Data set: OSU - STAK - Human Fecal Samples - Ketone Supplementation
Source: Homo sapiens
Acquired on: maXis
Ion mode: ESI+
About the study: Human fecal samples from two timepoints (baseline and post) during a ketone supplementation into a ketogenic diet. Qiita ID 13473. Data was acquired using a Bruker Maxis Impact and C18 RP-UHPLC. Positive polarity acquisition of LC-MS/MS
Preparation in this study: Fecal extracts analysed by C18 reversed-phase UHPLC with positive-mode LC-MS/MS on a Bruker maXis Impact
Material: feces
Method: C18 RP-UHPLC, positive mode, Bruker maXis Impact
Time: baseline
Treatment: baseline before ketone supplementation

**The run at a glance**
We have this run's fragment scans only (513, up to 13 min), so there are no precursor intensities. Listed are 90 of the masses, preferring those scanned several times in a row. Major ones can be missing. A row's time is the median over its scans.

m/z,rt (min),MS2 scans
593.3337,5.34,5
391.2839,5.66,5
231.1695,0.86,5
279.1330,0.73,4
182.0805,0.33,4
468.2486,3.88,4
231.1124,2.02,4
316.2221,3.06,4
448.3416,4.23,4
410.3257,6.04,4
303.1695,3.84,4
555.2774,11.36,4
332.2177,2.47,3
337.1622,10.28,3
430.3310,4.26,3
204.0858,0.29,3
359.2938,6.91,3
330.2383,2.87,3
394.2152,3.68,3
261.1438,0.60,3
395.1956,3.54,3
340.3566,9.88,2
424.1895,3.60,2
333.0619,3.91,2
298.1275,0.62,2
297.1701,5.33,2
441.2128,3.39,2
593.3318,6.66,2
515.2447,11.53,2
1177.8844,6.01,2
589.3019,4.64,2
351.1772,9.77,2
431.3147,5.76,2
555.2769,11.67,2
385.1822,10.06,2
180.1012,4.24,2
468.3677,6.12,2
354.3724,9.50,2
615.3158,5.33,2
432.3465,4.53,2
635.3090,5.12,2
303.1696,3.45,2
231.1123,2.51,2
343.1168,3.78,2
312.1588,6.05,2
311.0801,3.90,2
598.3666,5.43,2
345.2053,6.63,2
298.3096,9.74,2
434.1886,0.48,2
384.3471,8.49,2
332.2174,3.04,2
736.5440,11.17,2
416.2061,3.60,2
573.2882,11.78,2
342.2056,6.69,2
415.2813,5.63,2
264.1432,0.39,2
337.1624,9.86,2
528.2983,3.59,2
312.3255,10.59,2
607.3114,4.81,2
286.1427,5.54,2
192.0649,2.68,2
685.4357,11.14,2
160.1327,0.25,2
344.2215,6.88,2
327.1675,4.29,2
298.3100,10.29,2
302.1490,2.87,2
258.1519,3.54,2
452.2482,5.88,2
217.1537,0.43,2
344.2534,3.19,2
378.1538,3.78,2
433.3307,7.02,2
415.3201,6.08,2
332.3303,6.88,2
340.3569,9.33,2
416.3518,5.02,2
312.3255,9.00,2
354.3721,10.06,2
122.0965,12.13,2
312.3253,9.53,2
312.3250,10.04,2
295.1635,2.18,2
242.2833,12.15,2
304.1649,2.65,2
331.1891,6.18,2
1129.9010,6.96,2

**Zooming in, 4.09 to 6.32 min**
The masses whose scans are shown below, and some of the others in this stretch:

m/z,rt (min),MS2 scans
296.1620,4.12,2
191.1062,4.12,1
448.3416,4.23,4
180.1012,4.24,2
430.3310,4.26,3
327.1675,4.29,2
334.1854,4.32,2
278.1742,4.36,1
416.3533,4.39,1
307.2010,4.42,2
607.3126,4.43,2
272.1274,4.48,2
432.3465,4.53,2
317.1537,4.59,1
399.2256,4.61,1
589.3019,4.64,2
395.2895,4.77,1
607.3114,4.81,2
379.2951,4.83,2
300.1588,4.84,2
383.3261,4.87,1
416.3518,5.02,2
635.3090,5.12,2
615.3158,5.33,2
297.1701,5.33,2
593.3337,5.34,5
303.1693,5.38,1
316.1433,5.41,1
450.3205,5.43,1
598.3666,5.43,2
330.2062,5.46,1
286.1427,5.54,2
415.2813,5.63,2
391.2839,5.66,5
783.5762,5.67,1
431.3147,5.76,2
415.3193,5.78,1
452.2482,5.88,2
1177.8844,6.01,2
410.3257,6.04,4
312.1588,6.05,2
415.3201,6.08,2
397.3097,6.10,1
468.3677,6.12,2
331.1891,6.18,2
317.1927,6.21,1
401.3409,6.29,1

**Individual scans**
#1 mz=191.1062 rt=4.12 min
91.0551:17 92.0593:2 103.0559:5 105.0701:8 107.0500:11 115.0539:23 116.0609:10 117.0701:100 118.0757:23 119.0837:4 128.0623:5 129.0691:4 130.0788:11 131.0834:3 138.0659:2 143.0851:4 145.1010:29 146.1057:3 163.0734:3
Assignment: Likely formula C12H14O2 ([M+H]+, ion C12H15O2+). A better scan would help confirm this.
Peaks: 91.0551 C7H7+; 105.0701 C8H9+; 115.0539 C9H7+; 117.0701 C9H9+; 143.0851 C11H11+; 145.1010 C11H13+

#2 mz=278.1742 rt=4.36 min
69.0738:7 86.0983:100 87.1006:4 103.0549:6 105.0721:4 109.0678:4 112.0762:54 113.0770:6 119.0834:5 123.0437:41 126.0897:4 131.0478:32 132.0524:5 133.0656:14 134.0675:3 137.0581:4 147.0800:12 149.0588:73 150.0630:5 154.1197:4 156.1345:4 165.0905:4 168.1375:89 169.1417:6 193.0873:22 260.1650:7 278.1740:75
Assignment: Small ions: 123.0437 C7H7O2+, 112.0762 C6H10NO+.

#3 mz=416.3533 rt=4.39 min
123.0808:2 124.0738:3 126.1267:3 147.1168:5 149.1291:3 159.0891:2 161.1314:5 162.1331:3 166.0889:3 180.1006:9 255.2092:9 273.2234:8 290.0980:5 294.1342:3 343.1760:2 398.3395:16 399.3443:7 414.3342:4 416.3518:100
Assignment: Small ions: 147.1168 C11H15+, 123.0808 C8H11O+.

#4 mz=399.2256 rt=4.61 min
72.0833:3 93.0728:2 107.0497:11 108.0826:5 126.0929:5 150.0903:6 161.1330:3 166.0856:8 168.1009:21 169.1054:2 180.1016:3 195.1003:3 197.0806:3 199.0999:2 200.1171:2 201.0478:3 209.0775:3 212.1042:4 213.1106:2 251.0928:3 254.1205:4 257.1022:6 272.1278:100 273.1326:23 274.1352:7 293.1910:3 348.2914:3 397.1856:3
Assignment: Likely formula C23H30N2O4 ([M+H]+, ion C23H31N2O4+). A better scan would help confirm this.
Peaks: 107.0497 C7H7O+; 150.0903 C9H12NO+; 166.0856 C9H12NO2+; 168.1009 C9H14NO2+; 272.1278 C16H18NO3+

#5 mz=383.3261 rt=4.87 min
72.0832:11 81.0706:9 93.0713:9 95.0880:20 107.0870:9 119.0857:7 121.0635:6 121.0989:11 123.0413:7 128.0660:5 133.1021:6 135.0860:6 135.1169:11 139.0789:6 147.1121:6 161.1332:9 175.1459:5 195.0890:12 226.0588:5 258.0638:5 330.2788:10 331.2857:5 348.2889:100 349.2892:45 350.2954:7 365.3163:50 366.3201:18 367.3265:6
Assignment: Losses from the precursor: H2O to 365.3163, H2O + NH3 to 348.2889. Small ions: 147.1121 C6H15N2O2+, 135.1169 C10H15+, 119.0857 C9H11+.

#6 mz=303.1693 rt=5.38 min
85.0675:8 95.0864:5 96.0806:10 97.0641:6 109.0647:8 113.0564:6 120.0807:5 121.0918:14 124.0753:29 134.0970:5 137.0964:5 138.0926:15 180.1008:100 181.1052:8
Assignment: Tentative composition C17H23N2O3+.
Peaks: 95.0864 C7H11+; 96.0806 C6H10N+; 97.0641 C6H9O+; 109.0647 C7H9O+; 120.0807 C8H10N+; 124.0753 C7H10NO+; 134.0970 C9H12N+; 137.0964 C9H13O+; 180.1008 C10H14NO2+

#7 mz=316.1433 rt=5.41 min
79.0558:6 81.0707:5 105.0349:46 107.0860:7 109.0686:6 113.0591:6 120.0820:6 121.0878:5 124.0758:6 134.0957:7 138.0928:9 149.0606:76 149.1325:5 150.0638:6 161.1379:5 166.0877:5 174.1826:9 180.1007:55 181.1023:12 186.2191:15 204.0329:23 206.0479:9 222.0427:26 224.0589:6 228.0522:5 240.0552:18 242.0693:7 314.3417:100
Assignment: Small ions: 134.0957 C9H12N+, 124.0758 C7H10NO+, 107.0860 C8H11+.

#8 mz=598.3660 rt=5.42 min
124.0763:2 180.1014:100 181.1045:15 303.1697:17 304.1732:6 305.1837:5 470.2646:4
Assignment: [M+H]+ of C33H48N4O6; best candidate, uncertain: Stercobilinogen, CCC1C(=O)NC(Cc2[nH]c(Cc3[nH]c(CC4NC(=O)C(C)C4CC)c(C)c3CCC(=O)O)c(CCC(=O)O)c2C)C1C. The selected precursor is its M+1 isotope peak.

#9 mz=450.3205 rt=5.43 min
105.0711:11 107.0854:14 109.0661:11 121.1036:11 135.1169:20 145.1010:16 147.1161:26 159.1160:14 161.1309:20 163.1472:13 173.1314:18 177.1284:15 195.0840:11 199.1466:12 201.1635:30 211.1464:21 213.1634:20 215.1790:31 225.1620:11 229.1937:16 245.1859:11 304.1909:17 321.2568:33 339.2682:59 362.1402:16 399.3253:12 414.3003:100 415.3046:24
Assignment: Likely Glycoursodeoxycholic acid, CC(CCC(=O)NCC(=O)O)C1CCC2C3C(O)CC4CC(O)CCC4(C)C3CCC12C (C26H43NO5, [M+H]+).
Peaks: 107.0854 C8H11+; 135.1169 C10H15+; 145.1010 C11H13+; 147.1161 C11H15+; 159.1160 C12H15+; 163.1472 C12H19+; 173.1314 C13H17+; 201.1635 C15H21+; 213.1634 C16H21+; 215.1790 C16H23+; 304.1909 C18H26NO3+; 321.2568 C24H33+; 339.2682 C24H35O+; 414.3003 C26H40NO3+
Candidates for C26H43NO5 [M+H]+, with the chance of each: 72% Glycoursodeoxycholic acid, CC(CCC(=O)NCC(=O)O)C1CCC2C3C(O)CC4CC(O)CCC4(C)C3CCC12C; 3% glycodeoxycholic acid, CC(CCC(=O)NCC(=O)O)C1CCC2C3CCC4CC(O)CCC4(C)C3CC(O)C12C; 25% other

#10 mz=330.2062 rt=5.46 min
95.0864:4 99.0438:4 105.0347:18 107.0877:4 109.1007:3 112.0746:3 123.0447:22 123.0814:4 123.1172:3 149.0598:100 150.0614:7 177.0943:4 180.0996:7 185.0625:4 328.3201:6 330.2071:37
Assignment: Composition C20H28NO3+; not identified further. A better scan would help confirm this.
Peaks: 123.0447 C7H7O2+; 149.0598 C9H9O2+; 330.2071 C20H28NO3+ precursor

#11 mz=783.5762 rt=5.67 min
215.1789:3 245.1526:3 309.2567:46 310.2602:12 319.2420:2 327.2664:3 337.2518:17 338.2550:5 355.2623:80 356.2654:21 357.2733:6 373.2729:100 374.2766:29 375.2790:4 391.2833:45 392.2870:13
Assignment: [M+H]+ of C48H78O8; a weak lead is CC(CCC(=O)O)C1CCC2C3C(O)CC4CC(OC(=O)CCC(C)C5CCC6C7C(O)CC8CC(O)CCC8(C)C7CC(O)C56C)CCC4(C)C3CCC12C or something close to it. A better scan would help confirm this.
Peaks: 309.2567 C23H33+; 337.2518 C24H33O+; 355.2623 C24H35O2+; 373.2729 C24H37O3+; 391.2833 C24H39O4+
Candidates for C48H78O8 [M+H]+, with the chance of each: 27% CC(CCC(=O)O)C1CCC2C3C(O)CC4CC(OC(=O)CCC(C)C5CCC6C7C(O)CC8CC(O)CCC8(C)C7CC(O)C56C)CCC4(C)C3CCC12C; 7% CC(CCC(=O)OC1CCC2(C)C(C1)CC(O)C1C2CC(O)C2(C)C(C(C)CCC(=O)O)CCC12)C1CCC2C3CCC4CC(O)CCC4(C)C3CC(O)C12C; 5% CC(CCC(=O)OC1CCC2(C)C(C1)CC(O)C1C2CC(O)C2(C)C(C(C)CCC(=O)O)CCC12)C1CCC2C3C(O)CC4CC(O)CCC4(C)C3CCC12C; 61% other

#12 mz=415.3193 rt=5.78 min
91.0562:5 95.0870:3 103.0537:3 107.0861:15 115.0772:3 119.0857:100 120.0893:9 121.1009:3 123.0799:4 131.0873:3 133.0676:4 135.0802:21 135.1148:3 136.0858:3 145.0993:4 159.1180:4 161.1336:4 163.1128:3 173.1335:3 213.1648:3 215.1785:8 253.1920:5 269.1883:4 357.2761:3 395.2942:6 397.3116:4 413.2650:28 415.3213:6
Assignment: Small ions: 135.0802 C9H11O+, 119.0857 C9H11+, 107.0861 C8H11+. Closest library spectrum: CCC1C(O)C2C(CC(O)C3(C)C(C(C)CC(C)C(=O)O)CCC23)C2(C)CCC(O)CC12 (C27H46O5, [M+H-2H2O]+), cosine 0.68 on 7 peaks; too weak to name it.

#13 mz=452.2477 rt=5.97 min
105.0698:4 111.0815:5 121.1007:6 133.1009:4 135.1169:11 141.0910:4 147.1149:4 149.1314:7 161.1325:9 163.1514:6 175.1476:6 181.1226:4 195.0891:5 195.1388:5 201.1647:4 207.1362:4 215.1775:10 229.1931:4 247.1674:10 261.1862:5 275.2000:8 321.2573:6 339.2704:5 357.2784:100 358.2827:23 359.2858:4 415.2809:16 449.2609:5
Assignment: Small ions: 161.1325 C12H17+, 135.1169 C10H15+, 121.1007 C9H13+.

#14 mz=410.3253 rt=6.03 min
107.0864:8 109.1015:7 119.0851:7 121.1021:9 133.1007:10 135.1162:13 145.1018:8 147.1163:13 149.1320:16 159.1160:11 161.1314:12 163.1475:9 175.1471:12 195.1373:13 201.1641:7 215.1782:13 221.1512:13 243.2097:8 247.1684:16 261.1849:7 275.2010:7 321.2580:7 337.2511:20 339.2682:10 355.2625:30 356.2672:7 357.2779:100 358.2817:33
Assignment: Likely Deoxycholic acid, CC(CCC(=O)O)C1CCC2C3CCC4CC(O)CCC4(C)C3CC(O)C12C or a close isomer (C24H40O4, [M+NH4]+). Likely class: Steroids and steroid derivatives.
Peaks: 107.0864 C8H11+; 109.1015 C8H13+; 119.0851 C9H11+; 133.1007 C10H13+; 135.1162 C10H15+; 145.1018 C11H13+; 147.1163 C11H15+; 149.1320 C11H17+; 159.1160 C12H15+; 161.1314 C12H17+; 163.1475 C12H19+; 175.1471 C13H19+; 195.1373 C12H19O2+; 201.1641 C15H21+; 215.1782 C16H23+; 321.2580 C24H33+; 339.2682 C24H35O+; 357.2779 C24H37O2+
Candidates for C24H40O4 [M+NH4]+, with the chance of each: 15% Deoxycholic acid, CC(CCC(=O)O)C1CCC2C3CCC4CC(O)CCC4(C)C3CC(O)C12C; 11% Hyodeoxycholic acid, CC(CCC(=O)O)C1CCC2C3CC(O)C4CC(O)CCC4(C)C3CCC12C; 7% ChenoDeoxyCholic acid, CC(CCC(=O)O)C1CCC2C3C(O)CC4CC(O)CCC4(C)C3CCC12C; 6% CC1CCC2(C)C(C1)CC(O)C1C3CCC(C(C)CCC(=O)O)C3C(O)CC12; 4% CC(CCC(=O)O)C1CCC2C3CCC4CC(O)CCC4(C)C3C(O)CC12C; 57% other

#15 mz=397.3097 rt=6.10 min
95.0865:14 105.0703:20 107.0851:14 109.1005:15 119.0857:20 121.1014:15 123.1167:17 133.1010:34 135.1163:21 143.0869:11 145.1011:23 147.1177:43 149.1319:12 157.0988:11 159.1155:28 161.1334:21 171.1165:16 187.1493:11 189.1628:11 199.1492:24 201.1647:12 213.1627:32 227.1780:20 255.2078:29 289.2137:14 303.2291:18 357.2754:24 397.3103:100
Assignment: Composition C27H41O2+; not identified further. Possibly formed in the source.

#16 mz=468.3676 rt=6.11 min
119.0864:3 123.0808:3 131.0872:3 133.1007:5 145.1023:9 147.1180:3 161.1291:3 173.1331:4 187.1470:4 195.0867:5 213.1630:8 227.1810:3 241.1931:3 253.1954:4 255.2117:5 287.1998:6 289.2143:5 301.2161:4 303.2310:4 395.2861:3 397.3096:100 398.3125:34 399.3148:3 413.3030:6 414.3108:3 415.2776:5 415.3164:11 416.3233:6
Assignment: Likely formula C27H46O5 ([M+NH4]+, ion C27H50NO5+). A better scan would help confirm this.
Peaks: 133.1007 C10H13+; 187.1470 C14H19+; 213.1630 C16H21+; 397.3096 C27H41O2+

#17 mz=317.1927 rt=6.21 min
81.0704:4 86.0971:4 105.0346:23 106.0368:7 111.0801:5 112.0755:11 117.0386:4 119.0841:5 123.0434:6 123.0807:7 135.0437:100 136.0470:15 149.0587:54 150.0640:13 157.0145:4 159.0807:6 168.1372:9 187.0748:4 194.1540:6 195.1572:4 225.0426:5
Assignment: Tentative composition C19H26NO3+. The selected precursor is its M+1 isotope peak.

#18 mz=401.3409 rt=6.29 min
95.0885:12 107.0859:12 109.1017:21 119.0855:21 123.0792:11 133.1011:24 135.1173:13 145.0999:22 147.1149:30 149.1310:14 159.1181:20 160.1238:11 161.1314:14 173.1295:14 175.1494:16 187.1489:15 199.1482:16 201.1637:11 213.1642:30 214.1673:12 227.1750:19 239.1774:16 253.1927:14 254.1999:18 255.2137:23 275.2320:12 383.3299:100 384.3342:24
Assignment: Composition C27H45O2+; not identified further.

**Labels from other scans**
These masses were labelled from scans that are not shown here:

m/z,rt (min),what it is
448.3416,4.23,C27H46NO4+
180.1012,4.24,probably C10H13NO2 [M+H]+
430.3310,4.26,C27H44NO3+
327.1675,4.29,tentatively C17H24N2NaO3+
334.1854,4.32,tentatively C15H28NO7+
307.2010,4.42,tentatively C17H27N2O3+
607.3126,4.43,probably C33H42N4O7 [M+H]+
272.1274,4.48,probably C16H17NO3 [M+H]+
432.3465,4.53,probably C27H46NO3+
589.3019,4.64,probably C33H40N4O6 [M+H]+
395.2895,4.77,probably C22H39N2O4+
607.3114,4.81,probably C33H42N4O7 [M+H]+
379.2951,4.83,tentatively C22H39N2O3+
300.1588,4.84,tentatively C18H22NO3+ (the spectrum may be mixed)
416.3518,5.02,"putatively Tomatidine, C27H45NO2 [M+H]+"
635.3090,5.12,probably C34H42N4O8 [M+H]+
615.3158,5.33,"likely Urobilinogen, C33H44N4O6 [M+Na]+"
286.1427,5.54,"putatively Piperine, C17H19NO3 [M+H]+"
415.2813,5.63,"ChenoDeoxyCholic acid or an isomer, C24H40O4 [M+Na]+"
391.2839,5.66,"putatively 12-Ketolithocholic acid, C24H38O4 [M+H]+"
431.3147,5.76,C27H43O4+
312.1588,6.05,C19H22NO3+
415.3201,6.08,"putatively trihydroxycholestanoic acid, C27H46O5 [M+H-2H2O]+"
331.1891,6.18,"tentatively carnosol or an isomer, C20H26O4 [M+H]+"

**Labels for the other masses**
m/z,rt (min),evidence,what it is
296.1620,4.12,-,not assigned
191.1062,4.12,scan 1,probably C12H14O2 [M+H]+
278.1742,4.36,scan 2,not assigned
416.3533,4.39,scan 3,not assigned
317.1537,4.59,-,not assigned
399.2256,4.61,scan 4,probably C23H30N2O4 [M+H]+
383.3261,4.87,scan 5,not assigned
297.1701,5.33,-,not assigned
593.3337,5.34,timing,probably [M+H]+ of the molecule that gives 615.3158 (likely Urobilinogen)
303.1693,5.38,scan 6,tentatively C17H23N2O3+
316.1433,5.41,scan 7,not assigned
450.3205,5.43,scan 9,"likely Glycoursodeoxycholic acid, C26H43NO5 [M+H]+"
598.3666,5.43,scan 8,perhaps an isotope peak of C33H49N4O6+
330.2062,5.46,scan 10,probably C20H28NO3+
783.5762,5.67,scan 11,"tentatively CC(CCC(=O)O)C1CCC2C3C(O)CC4CC(OC(=O)CCC(C)C5CCC6C7C(O)CC8CC(O)CCC8(C)C7CC(O)C56C)CCC4(C)C3CCC12C or an isomer, C48H78O8 [M+H]+"
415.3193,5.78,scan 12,not assigned
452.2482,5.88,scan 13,not assigned
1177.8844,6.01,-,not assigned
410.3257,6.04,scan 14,"likely Deoxycholic acid or an isomer, C24H40O4 [M+NH4]+"
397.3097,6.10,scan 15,probably C27H41O2+
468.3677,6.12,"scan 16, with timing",probably [M+NH4]+ of the molecule that gives 415.3201 (putatively trihydroxycholestanoic acid)
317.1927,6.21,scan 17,perhaps an isotope peak of C19H26NO3+
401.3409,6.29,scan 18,probably C27H45O2+

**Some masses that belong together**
- At 5.33 min, 2 masses probably come from one molecule, likely Urobilinogen (C33H44N4O6): 615.3158 [M+Na]+ and 593.3337 [M+H]+.
- At 6.08 min, 2 masses probably come from one molecule, putatively trihydroxycholestanoic acid (C27H46O5): 415.3201 [M+H-2H2O]+ and 468.3677 [M+NH4]+.